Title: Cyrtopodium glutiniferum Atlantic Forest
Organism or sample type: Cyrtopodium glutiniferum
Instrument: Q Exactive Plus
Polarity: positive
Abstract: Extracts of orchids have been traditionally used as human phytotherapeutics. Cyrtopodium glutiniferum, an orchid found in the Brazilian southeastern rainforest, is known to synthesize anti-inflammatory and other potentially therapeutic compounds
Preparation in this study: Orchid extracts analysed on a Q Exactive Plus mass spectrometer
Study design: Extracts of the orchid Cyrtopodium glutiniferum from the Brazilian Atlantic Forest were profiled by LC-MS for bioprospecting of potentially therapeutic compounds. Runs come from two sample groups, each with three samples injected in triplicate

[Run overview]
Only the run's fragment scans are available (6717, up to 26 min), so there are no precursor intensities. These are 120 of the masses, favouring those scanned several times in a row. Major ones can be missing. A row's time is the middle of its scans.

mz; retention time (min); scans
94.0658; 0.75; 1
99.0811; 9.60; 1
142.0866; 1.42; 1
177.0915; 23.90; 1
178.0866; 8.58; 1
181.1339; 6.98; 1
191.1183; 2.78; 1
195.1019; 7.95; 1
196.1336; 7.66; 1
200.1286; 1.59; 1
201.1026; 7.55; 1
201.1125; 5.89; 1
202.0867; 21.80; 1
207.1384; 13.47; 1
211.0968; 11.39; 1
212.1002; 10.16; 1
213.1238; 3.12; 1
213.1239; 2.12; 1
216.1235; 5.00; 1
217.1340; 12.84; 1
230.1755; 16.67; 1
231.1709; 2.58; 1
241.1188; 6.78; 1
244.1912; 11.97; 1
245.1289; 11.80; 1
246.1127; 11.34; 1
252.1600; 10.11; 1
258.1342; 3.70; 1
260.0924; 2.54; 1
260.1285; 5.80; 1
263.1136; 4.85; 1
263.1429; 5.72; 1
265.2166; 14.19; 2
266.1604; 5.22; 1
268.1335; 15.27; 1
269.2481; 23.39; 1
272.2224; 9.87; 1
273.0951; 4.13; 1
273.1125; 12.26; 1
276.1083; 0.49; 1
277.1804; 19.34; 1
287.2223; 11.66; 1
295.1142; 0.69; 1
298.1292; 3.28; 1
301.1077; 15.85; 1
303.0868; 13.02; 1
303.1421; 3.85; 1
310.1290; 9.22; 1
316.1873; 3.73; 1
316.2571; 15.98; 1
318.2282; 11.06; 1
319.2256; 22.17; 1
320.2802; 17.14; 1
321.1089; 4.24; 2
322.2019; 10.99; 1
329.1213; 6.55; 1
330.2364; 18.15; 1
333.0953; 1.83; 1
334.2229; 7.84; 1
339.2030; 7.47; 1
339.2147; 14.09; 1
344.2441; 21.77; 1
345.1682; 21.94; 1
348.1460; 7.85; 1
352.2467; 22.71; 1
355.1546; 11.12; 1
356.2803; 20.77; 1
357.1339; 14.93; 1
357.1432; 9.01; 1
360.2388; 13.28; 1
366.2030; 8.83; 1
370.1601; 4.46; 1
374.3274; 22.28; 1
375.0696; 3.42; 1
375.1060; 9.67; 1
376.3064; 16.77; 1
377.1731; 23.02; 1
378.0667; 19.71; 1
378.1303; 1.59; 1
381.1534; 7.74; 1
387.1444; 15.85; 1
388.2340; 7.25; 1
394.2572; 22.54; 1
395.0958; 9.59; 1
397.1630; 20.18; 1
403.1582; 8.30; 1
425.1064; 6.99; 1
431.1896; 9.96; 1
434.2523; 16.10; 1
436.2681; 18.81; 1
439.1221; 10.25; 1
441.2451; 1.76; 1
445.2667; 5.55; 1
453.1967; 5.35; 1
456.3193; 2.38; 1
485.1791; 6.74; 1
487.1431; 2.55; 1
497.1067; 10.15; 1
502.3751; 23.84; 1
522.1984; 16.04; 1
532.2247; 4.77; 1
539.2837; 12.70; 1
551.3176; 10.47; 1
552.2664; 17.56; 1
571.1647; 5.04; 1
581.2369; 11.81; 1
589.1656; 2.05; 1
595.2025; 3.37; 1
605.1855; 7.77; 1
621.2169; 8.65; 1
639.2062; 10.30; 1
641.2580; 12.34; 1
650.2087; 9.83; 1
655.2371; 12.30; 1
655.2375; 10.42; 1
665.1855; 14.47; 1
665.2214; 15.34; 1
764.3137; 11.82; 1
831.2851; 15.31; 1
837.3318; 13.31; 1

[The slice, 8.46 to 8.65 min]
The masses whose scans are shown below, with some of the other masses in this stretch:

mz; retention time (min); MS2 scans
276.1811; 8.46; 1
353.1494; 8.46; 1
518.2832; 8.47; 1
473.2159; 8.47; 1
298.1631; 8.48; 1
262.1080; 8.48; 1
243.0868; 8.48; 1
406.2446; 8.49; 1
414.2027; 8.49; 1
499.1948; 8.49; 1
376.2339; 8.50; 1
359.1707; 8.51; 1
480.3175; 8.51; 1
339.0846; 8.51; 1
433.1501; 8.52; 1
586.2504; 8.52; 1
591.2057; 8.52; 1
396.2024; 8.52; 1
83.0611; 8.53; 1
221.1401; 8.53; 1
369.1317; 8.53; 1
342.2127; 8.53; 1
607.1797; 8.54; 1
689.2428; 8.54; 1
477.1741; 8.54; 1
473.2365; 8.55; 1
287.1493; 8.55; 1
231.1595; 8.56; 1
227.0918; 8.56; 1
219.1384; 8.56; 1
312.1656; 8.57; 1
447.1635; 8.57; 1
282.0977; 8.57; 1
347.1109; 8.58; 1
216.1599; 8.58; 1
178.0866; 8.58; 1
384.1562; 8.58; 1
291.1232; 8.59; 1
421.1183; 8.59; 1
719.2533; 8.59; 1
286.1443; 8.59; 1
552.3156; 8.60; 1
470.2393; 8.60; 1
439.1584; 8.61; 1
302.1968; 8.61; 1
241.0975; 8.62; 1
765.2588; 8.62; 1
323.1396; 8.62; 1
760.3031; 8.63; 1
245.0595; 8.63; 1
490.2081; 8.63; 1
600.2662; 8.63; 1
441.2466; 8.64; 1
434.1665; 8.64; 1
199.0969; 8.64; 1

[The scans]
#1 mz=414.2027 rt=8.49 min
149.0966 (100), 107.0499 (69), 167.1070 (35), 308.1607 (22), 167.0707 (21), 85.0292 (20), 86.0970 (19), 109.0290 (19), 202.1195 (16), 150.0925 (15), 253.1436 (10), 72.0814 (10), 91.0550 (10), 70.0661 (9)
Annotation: Low-mass fragments fit 150.0925 C9H12NO+, 149.0966 C10H13O+, 109.0290 C6H5O2+, 107.0499 C7H7O+, 91.0550 C7H7+, 86.0970 C5H12N+, 85.0292 C4H5O2+, 72.0814 C4H10N+. Commonly read as 86.0970 (leucine or isoleucine immonium), though other structures fit. No formula scored well. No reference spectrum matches.

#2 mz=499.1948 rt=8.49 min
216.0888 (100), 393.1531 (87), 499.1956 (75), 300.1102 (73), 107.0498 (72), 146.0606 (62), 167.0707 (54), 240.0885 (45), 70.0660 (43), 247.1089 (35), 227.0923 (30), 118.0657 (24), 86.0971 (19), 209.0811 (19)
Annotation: Low-mass fragments fit 146.0606 C9H8NO+, 118.0657 C8H8N+, 107.0498 C7H7O+, 86.0971 C5H12N+, 70.0660 C4H8N+. Commonly read as 86.0971 (leucine or isoleucine immonium), 70.0660 (proline immonium), though other structures fit. No formula scored well. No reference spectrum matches.

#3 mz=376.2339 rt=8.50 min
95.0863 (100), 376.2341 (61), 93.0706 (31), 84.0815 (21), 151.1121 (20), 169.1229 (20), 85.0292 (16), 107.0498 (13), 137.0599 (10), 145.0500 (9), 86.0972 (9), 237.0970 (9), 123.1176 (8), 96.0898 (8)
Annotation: Ion formula probably C18H34NO7+. Estimated probability 0.65.
Peaks:
- 376.2341 C18H34NO7+ (precursor)
- 169.1229 C10H17O2+
- 151.1121 C10H15O+
- 145.0500 C6H9O4+
- 137.0599 C8H9O2+
- 123.1176 C9H15+
- 107.0498 C7H7O+
- 95.0863 C7H11+
- 93.0706 C7H9+
- 86.0972 C5H12N+
- 85.0292 C4H5O2+
- 84.0815 C5H10N+

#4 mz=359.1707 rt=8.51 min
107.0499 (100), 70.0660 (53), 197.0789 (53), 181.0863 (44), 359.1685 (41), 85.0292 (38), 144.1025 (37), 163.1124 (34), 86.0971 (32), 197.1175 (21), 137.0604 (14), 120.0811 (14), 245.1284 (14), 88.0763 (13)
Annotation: Losses from the precursor: C6H10O5 to 197.1175. Low-mass fragments fit 163.1124 C11H15O+, 144.1025 C7H14NO2+, 137.0604 C8H9O2+, 120.0811 C8H10N+, 107.0499 C7H7O+, 88.0763 C4H10NO+, 86.0971 C5H12N+, 85.0292 C4H5O2+, 70.0660 C4H8N+. Commonly read as 86.0971 (leucine or isoleucine immonium), 70.0660 (proline immonium), though other structures fit. No formula scored well. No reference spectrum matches.

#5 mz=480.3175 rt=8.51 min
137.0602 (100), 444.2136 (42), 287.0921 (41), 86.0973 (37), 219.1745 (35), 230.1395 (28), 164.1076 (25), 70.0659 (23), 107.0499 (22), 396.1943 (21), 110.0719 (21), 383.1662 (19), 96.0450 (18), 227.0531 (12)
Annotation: Low-mass fragments fit 164.1076 C10H14NO+, 110.0719 C5H8N3+, 107.0499 C7H7O+, 96.0450 C5H6NO+, 86.0973 C5H12N+, 70.0659 C4H8N+. Commonly read as 110.0719 (histidine immonium), 86.0973 (leucine or isoleucine immonium), 70.0659 (proline immonium), though other structures fit. No formula scored well. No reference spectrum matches.

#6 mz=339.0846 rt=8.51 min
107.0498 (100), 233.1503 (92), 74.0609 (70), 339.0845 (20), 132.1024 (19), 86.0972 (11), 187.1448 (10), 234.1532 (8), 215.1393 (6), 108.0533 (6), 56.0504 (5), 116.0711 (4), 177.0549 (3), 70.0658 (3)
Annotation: Low-mass fragments fit 132.1024 C6H14NO2+, 107.0498 C7H7O+, 86.0972 C5H12N+, 74.0609 C3H8NO+. No formula scored well. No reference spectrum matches.

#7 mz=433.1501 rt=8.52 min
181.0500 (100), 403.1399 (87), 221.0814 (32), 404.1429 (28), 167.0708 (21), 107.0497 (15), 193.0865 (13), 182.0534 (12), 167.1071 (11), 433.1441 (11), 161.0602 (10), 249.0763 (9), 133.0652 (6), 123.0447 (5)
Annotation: Likely formula C22H24O9 ([M+H]+, ion C22H25O9+). Estimated probability 0.85.
Ranked candidates for C22H24O9 [M+H]+:
- C=C(C(=O)c1cc(OC)c(O)c(OC)c1)C(CO)C(=O)c1cc(OC)c(O)c(OC)c1: 18%
- COc1cc(C2OC(=O)C3C(c4cc(OC)c(O)c(OC)c4)OCC23)cc(OC)c1O (in silico): 9%
- not listed: 73%
Peaks:
- 403.1399 C21H23O8+ (loss of CH2O)
- 249.0763 C13H13O5+
- 221.0814 C12H13O4+
- 193.0865 C11H13O3+
- 181.0500 C9H9O4+
- 167.1071 C10H15O2+
- 167.0708 C9H11O3+
- 161.0602 C10H9O2+
- 133.0652 C9H9O+
- 123.0447 C7H7O2+
- 107.0497 C7H7O+

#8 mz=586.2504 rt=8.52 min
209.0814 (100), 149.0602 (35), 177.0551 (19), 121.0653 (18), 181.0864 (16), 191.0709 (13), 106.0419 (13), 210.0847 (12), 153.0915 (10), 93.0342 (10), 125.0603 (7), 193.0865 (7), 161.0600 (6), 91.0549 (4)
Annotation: Tentatively Citrusin B, COc1cc(C(O)C(CO)Oc2c(OC)cc(C=CCO)cc2OC)ccc1OC1OC(CO)C(O)C(O)C1O or a related isomer (C27H36O13, [M+NH4]+). Estimated probability 0.52.
Ranked candidates for C27H36O13 [M+NH4]+:
- Citrusin B, COc1cc(C(O)C(CO)Oc2c(OC)cc(C=CCO)cc2OC)ccc1OC1OC(CO)C(O)C(O)C1O: 30%
- Guaiacylglycerol beta-sinapyl ether 7-O-glucoside, COc1cc(C(OC2OC(CO)C(O)C(O)C2O)C(CO)Oc2c(OC)cc(C=CCO)cc2OC)ccc1O: 11%
- COc1cc(C(O)C(CO)Oc2c(OC)cc(C=CCOC3OC(CO)C(O)C(O)C3O)cc2OC)ccc1O: 3%
- not listed: 56%
Peaks:
- 209.0814 C11H13O4+
- 193.0865 C11H13O3+
- 191.0709 C11H11O3+
- 181.0864 C10H13O3+
- 177.0551 C10H9O3+
- 161.0600 C10H9O2+
- 153.0915 C9H13O2+
- 149.0602 C9H9O2+
- 125.0603 C7H9O2+
- 121.0653 C8H9O+
- 106.0419 C7H6O+•
- 93.0342 C6H5O+

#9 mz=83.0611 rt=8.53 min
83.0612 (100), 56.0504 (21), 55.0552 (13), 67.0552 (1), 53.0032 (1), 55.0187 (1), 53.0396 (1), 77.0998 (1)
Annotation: Ion formula probably C4H7N2+. Estimated probability 0.83.
Ranked candidates for C4H6N2 [M+H]+:
- Fomepizole, Cc1cn[nH]c1: 9%
- 4-methylimidazole, Cc1cnc[nH]1: 7%
- 1-Methylimidazole, Cn1ccnc1: 5%
- 2-Methylimidazole, Cc1ncc[nH]1: 4%
- not listed: 75%
Peaks:
- 83.0612 C4H7N2+ (precursor)
- 56.0504 C3H6N+ (loss of HCN)

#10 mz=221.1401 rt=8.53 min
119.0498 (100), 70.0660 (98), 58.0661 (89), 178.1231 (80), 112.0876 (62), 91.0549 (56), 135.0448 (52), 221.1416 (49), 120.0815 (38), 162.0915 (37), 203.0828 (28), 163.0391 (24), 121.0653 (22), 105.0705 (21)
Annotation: Ion formula probably C11H17N4O+. Estimated probability 0.65.
Peaks:
- 221.1416 C11H17N4O+ (precursor)
- 162.0915 C10H12NO+ (loss of CH5N3)
- 121.0653 C8H9O+
- 120.0815 C8H10N+
- 119.0498 C8H7O+
- 112.0876 C5H10N3+
- 105.0705 C8H9+
- 91.0549 C7H7+
- 70.0660 C4H8N+
- 58.0661 C3H8N+

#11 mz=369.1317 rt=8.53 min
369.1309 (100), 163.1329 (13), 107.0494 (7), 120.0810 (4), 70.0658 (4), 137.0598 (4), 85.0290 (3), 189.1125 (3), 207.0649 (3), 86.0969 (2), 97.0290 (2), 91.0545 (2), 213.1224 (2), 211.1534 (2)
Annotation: Low-mass fragments fit 120.0810 C8H10N+, 107.0494 C7H7O+, 97.0290 C5H5O2+, 91.0545 C7H7+, 86.0969 C5H12N+, 85.0290 C4H5O2+, 70.0658 C4H8N+. Commonly read as 120.0810 (phenylalanine immonium), 91.0545 (benzyl or tropylium), 86.0969 (leucine or isoleucine immonium), though other structures fit. No formula scored well. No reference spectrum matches.

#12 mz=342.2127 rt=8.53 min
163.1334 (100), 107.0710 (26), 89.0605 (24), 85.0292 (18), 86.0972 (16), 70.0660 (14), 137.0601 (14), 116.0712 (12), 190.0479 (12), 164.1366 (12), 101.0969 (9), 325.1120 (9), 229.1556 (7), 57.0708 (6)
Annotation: Likely CCCCOCCOCCOC1OC(CO)C(O)C(O)C1O or a close isomer (C14H28O8, [M+NH4]+). Estimated probability 0.73.
Peaks:
- 163.1334 C8H19O3+
- 137.0601 C8H9O2+
- 107.0710 C4H11O3+
- 101.0969 C6H13O+
- 89.0605 C4H9O2+
- 85.0292 C4H5O2+
- 57.0708 C4H9+

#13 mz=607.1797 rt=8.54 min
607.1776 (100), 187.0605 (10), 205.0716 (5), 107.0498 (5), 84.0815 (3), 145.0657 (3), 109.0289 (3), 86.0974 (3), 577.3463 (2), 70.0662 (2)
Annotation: Comes out with scan 8, and together they fit one molecule, C27H36O13, as [M+NH4]+ there and [M+K]+ here. From this scan alone: Low-mass fragments fit 109.0289 C6H5O2+, 107.0498 C7H7O+, 86.0974 C5H12N+, 84.0815 C5H10N+. Commonly read as 86.0974 (leucine or isoleucine immonium), 84.0815 (lysine or pipecolate immonium), though other structures fit. No formula scored well. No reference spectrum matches.

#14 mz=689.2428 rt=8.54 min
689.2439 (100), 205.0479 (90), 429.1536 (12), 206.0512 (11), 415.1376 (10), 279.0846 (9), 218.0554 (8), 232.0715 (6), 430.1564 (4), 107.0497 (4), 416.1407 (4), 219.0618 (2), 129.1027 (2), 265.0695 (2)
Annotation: Likely formula C32H42O15 ([M+Na]+, ion C32H42NaO15+). Estimated probability 0.80.
Ranked candidates for C32H42O15 [M+Na]+:
- COc1cc(C(O)C(CO)Oc2c(OC)cc(C(O)C(CO)Oc3c(OC)cc(C(O)C(O)CO)cc3OC)cc2OC)ccc1O (in silico): 13%
- not listed: 87%
Peaks:
- 689.2439 C32H42NaO15+ (precursor)
- 429.1536 C21H26NaO8+
- 415.1376 C20H24NaO8+
- 279.0846 C12H16NaO6+
- 205.0479 C9H10NaO4+
- 107.0497 C7H7O+

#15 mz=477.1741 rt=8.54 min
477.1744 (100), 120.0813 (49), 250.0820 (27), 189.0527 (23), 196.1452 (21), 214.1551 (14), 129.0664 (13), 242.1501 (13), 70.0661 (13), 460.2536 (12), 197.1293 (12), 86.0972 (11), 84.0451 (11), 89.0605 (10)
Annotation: Low-mass fragments fit 129.0664 C5H9N2O2+, 120.0813 C8H10N+, 89.0605 C4H9O2+, 86.0972 C5H12N+, 84.0451 C4H6NO+. Commonly read as 120.0813 (phenylalanine immonium), 89.0605 (polyethylene glycol unit), 86.0972 (leucine or isoleucine immonium), though other structures fit. Formula candidates: C20H25N6O8+ 0.08. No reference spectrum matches.

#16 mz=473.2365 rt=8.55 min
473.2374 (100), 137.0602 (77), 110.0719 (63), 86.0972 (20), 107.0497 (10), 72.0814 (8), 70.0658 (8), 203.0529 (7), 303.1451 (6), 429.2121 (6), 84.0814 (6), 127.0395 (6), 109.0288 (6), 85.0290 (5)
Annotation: Low-mass fragments fit 127.0395 C6H7O3+, 110.0719 C5H8N3+, 109.0288 C6H5O2+, 107.0497 C7H7O+, 86.0972 C5H12N+, 85.0290 C4H5O2+, 84.0814 C5H10N+, 72.0814 C4H10N+, 70.0658 C4H8N+. Commonly read as 110.0719 (histidine immonium), 86.0972 (leucine or isoleucine immonium), though other structures fit. No formula scored well. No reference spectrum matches.

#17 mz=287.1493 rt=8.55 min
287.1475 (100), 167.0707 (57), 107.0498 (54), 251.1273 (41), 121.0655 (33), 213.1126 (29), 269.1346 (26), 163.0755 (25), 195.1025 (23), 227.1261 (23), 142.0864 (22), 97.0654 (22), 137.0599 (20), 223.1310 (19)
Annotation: Low-mass fragments fit 121.0655 C8H9O+, 107.0498 C7H7O+, 97.0654 C6H9O+. No formula scored well. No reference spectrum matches.

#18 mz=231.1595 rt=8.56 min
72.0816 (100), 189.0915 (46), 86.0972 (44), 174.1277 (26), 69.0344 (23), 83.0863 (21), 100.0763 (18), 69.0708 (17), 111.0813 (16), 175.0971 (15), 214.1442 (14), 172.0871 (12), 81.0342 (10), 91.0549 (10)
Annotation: Losses from the precursor: C4H8 to 175.0971, C3H9N to 172.0871. Low-mass fragments fit 111.0813 C7H11O+, 86.0972 C5H12N+, 83.0863 C6H11+, 72.0816 C4H10N+. Commonly read as 86.0972 (leucine or isoleucine immonium), though other structures fit. No formula scored well. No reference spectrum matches.

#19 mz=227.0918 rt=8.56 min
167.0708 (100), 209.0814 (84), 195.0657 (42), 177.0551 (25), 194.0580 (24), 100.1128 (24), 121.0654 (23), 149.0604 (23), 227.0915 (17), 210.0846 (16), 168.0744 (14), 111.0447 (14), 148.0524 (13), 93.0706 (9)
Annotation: Likely formula C11H14O5 ([M+H]+, ion C11H15O5+). Estimated probability 0.84.
Peaks:
- 227.0915 C11H15O5+ (precursor)
- 209.0814 C11H13O4+ (loss of H2O)
- 195.0657 C10H11O4+ (loss of CH4O)
- 194.0580 C10H10O4+•
- 177.0551 C10H9O3+
- 167.0708 C9H11O3+ (loss of C2H4O2)
- 149.0604 C9H9O2+ (loss of C2H6O3)
- 148.0524 C9H8O2+•
- 121.0654 C8H9O+
- 111.0447 C6H7O2+
- 93.0706 C7H9+

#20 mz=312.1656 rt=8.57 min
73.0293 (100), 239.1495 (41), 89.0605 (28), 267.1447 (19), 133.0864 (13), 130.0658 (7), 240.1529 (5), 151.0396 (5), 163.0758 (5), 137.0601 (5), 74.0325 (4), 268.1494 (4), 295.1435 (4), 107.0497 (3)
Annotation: Likely formula C12H22O8 ([M+NH4]+, ion C12H26NO8+). Estimated probability 0.72.
Ranked candidates for C12H22O8 [M+NH4]+:
- O=COCCOCCOCCOCCOCCOC=O (in silico): 18%
- not listed: 82%
Peaks:
- 267.1447 C11H23O7+ (loss of CH3NO)
- 239.1495 C10H23O6+ (loss of C2H3NO2)
- 163.0758 C10H11O2+
- 151.0396 C8H7O3+
- 137.0601 C8H9O2+
- 133.0864 C6H13O3+
- 89.0605 C4H9O2+
- 73.0293 C3H5O2+

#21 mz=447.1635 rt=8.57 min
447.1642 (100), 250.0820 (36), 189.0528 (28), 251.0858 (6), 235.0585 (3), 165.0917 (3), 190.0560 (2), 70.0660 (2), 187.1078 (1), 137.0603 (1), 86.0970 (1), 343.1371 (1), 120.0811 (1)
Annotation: Tentatively COc1cc(C(O)C(CO)Oc2c(OC)cc(CC(O)CO)cc2OC)ccc1O (C21H28O9, [M+Na]+). Estimated probability 0.66. Class: Dibenzylbutane lignans.
Ranked candidates for C21H28O9 [M+Na]+:
- COc1cc(C(O)C(CO)Oc2c(OC)cc(CC(O)CO)cc2OC)ccc1O: 66%
- COc1cc(C(O)C(CO)Oc2c(OC)cc(C(C)O)cc2OC)cc(OC)c1O: 7%
- not listed: 27%
Peaks:
- 447.1642 C21H28NaO9+ (precursor)
- 250.0820 C11H15NaO5+•
- 235.0585 C10H12NaO5+
- 189.0528 C9H10NaO3+
- 165.0917 C10H13O2+

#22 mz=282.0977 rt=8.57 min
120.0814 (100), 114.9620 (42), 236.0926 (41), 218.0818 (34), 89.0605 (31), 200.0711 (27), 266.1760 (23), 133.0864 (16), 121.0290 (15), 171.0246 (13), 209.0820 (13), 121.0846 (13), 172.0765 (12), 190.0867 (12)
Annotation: Likely 2-[(1-carboxy-2-phenylethyl)amino]butanedioic acid, O=C(O)CC(NC(Cc1ccccc1)C(=O)O)C(=O)O or a close isomer (C13H15NO6, [M+H]+). Estimated probability 0.75. Class: Carboxylic acids and derivatives.
Peaks:
- 236.0926 C12H14NO4+ (loss of CH2O2)
- 218.0818 C12H12NO3+ (loss of CH2O2 + H2O)
- 209.0820 C11H13O4+ (loss of C2H3NO2)
- 200.0711 C12H10NO2+
- 190.0867 C11H12NO2+ (loss of C2H4O4)
- 172.0765 C11H10NO+
- 121.0290 C7H5O2+
- 120.0814 C8H10N+
- 89.0605 C4H9O2+

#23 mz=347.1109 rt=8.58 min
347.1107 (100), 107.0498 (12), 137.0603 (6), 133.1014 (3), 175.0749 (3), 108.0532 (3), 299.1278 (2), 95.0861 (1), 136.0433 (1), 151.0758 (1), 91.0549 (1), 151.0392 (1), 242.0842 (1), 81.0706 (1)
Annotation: Ion formula probably C16H20NaO7+. This scan alone may not settle the call. Estimated probability 0.80.
Peaks:
- 347.1107 C16H20NaO7+ (precursor)
- 175.0749 C9H12NaO2+
- 151.0758 C9H11O2+
- 151.0392 C8H7O3+
- 137.0603 C8H9O2+
- 133.1014 C10H13+
- 107.0498 C7H7O+
- 95.0861 C7H11+
- 91.0549 C7H7+
- 81.0706 C6H9+

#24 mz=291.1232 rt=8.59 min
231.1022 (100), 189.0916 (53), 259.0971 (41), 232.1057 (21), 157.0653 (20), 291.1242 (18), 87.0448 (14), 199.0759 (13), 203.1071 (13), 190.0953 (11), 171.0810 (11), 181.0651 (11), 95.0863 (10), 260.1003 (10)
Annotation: Likely formula C16H18O5 ([M+H]+, ion C16H19O5+). Estimated probability 0.87.
Peaks:
- 291.1242 C16H19O5+ (precursor)
- 259.0971 C15H15O4+ (loss of CH4O)
- 231.1022 C14H15O3+ (loss of C2H4O2)
- 203.1071 C13H15O2+ (loss of C3H4O3)
- 199.0759 C13H11O2+ (loss of C3H8O3)
- 189.0916 C12H13O2+
- 181.0651 C13H9O+
- 171.0810 C12H11O+
- 157.0653 C11H9O+
- 95.0863 C7H11+
- 87.0448 C4H7O2+

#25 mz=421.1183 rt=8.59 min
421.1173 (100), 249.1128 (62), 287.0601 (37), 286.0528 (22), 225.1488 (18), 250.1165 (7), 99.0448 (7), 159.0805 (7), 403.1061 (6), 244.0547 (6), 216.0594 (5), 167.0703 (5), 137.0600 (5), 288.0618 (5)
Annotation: Low-mass fragments fit 99.0448 C5H7O2+. No formula scored well. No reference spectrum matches.

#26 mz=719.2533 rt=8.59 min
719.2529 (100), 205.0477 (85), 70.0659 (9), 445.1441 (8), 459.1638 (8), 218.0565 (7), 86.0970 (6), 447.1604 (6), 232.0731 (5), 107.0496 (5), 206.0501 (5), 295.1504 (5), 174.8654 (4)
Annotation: Low-mass fragments fit 107.0496 C7H7O+, 86.0970 C5H12N+, 70.0659 C4H8N+. No formula scored well. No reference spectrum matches.

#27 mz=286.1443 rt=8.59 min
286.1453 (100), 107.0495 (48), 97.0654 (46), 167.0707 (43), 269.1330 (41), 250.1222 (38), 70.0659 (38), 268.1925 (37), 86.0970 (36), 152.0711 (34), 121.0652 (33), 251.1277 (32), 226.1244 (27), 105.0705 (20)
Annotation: Likely formula C17H19NO3 ([M+H]+, ion C17H20NO3+). Estimated probability 0.79.
Ranked candidates for C17H19NO3 [M+H]+:
- O=C(O)C(Cc1ccccc1)NCCc1ccc(O)cc1: 5%
- 3-(4-hydroxyphenyl)-2-(2-phenylethylamino)propanoic acid, O=C(O)C(Cc1ccc(O)cc1)NCCc1ccccc1: 4%
- not listed: 91%
Peaks:
- 286.1453 C17H20NO3+ (precursor)
- 226.1244 C15H16NO+ (loss of C2H4O2)
- 167.0707 C9H11O3+
- 152.0711 C8H10NO2+
- 121.0652 C8H9O+
- 107.0495 C7H7O+
- 105.0705 C8H9+
- 97.0654 C6H9O+
- 86.0970 C5H12N+
- 70.0659 C4H8N+

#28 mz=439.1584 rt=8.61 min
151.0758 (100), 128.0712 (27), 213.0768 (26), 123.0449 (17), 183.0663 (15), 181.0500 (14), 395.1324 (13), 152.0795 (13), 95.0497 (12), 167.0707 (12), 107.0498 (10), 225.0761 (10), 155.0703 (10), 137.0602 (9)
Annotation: Ion formula probably C19H28NaO10+. This ion alone may not settle the call. Estimated probability 0.55.
Peaks:
- 395.1324 C17H24NaO9+ (loss of C2H4O)
- 225.0761 C11H13O5+
- 213.0768 C10H13O5+
- 183.0663 C9H11O4+
- 181.0500 C9H9O4+
- 167.0707 C9H11O3+
- 155.0703 C8H11O3+
- 151.0758 C9H11O2+
- 137.0602 C8H9O2+
- 123.0449 C7H7O2+
- 107.0498 C7H7O+
- 95.0497 C6H7O+

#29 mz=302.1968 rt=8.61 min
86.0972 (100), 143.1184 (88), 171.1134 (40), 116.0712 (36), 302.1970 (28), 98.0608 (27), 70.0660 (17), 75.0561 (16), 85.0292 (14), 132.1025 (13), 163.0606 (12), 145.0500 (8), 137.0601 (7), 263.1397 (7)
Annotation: Likely formula C15H27NO5 ([M+H]+, ion C15H28NO5+). This scan alone may not settle the call. Estimated probability 0.84.
Peaks:
- 302.1970 C15H28NO5+ (precursor)
- 163.0606 C6H11O5+
- 145.0500 C6H9O4+
- 137.0601 C8H9O2+
- 132.1025 C6H14NO2+
- 116.0712 C5H10NO2+
- 98.0608 C5H8NO+
- 86.0972 C5H12N+
- 85.0292 C4H5O2+
- 70.0660 C4H8N+

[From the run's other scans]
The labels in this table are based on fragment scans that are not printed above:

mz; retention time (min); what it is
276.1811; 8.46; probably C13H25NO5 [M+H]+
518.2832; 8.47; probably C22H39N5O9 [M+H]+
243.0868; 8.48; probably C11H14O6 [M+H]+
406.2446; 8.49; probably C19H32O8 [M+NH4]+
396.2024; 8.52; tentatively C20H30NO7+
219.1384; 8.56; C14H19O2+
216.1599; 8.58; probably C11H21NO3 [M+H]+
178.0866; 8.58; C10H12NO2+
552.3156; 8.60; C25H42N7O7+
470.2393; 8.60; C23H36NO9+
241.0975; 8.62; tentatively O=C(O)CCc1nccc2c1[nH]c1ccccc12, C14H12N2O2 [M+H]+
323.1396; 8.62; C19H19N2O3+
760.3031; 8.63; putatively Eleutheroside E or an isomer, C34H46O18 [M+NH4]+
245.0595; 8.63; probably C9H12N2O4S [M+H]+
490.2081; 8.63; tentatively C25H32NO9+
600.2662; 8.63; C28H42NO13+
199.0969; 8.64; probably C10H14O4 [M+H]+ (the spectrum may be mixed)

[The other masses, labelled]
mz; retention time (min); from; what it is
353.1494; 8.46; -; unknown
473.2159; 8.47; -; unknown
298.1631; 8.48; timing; probably [M+Na]+ of the molecule that gives 276.1811 (C13H25NO5)
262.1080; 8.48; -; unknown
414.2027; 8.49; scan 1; unknown
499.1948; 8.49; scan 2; unknown
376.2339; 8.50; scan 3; tentatively C18H34NO7+
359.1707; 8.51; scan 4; unknown
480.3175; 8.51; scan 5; unknown
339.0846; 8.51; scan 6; unknown
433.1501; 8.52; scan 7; probably C22H24O9 [M+H]+
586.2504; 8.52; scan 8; tentatively Citrusin B or an isomer, C27H36O13 [M+NH4]+
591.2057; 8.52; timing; probably [M+Na]+ of the molecule that gives 586.2504 (tentatively Citrusin B or an isomer)
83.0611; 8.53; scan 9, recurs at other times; tentatively C4H7N2+ (perhaps background, or a peak's tail)
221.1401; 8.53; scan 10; tentatively C11H17N4O+
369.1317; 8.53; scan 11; unknown
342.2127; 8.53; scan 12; likely CCCCOCCOCCOC1OC(CO)C(O)C(O)C1O or an isomer, C14H28O8 [M+NH4]+, usually a lab contaminant
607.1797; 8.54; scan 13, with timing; probably [M+K]+ of the molecule that gives 586.2504 (tentatively Citrusin B or an isomer)
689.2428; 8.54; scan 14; probably C32H42O15 [M+Na]+
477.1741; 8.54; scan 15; unknown
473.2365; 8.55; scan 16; unknown
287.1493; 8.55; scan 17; unknown
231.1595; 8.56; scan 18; unknown
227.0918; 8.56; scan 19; probably C11H14O5 [M+H]+
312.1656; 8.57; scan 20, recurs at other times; probably C12H22O8 [M+NH4]+ (perhaps background, or a peak's tail)
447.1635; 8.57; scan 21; tentatively COc1cc(C(O)C(CO)Oc2c(OC)cc(CC(O)CO)cc2OC)ccc1O, C21H28O9 [M+Na]+
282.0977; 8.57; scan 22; likely 2-[(1-carboxy-2-phenylethyl)amino]butanedioic acid or an isomer, C13H15NO6 [M+H]+
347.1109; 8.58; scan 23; tentatively C16H20NaO7+
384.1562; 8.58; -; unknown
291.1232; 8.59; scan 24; probably C16H18O5 [M+H]+
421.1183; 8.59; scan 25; unknown
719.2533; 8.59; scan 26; unknown
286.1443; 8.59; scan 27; probably C17H19NO3 [M+H]+
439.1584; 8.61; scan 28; tentatively C19H28NaO10+
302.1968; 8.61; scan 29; probably C15H27NO5 [M+H]+
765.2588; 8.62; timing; probably [M+Na]+ of the molecule that gives 760.3031 (putatively Eleutheroside E or an isomer)
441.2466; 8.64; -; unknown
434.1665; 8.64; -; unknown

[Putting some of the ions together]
- At 8.46 min, 2 masses probably come from one molecule, C13H25NO5: 276.1811 [M+H]+ and 298.1631 [M+Na]+.
- At 8.52 min, 3 masses probably come from one molecule, tentatively Citrusin B or an isomer (C27H36O13): 586.2504 [M+NH4]+, 591.2057 [M+Na]+ and 607.1797 [M+K]+.
- At 8.63 min, 2 masses probably come from one molecule, putatively Eleutheroside E or an isomer (C34H46O18): 760.3031 [M+NH4]+ and 765.2588 [M+Na]+.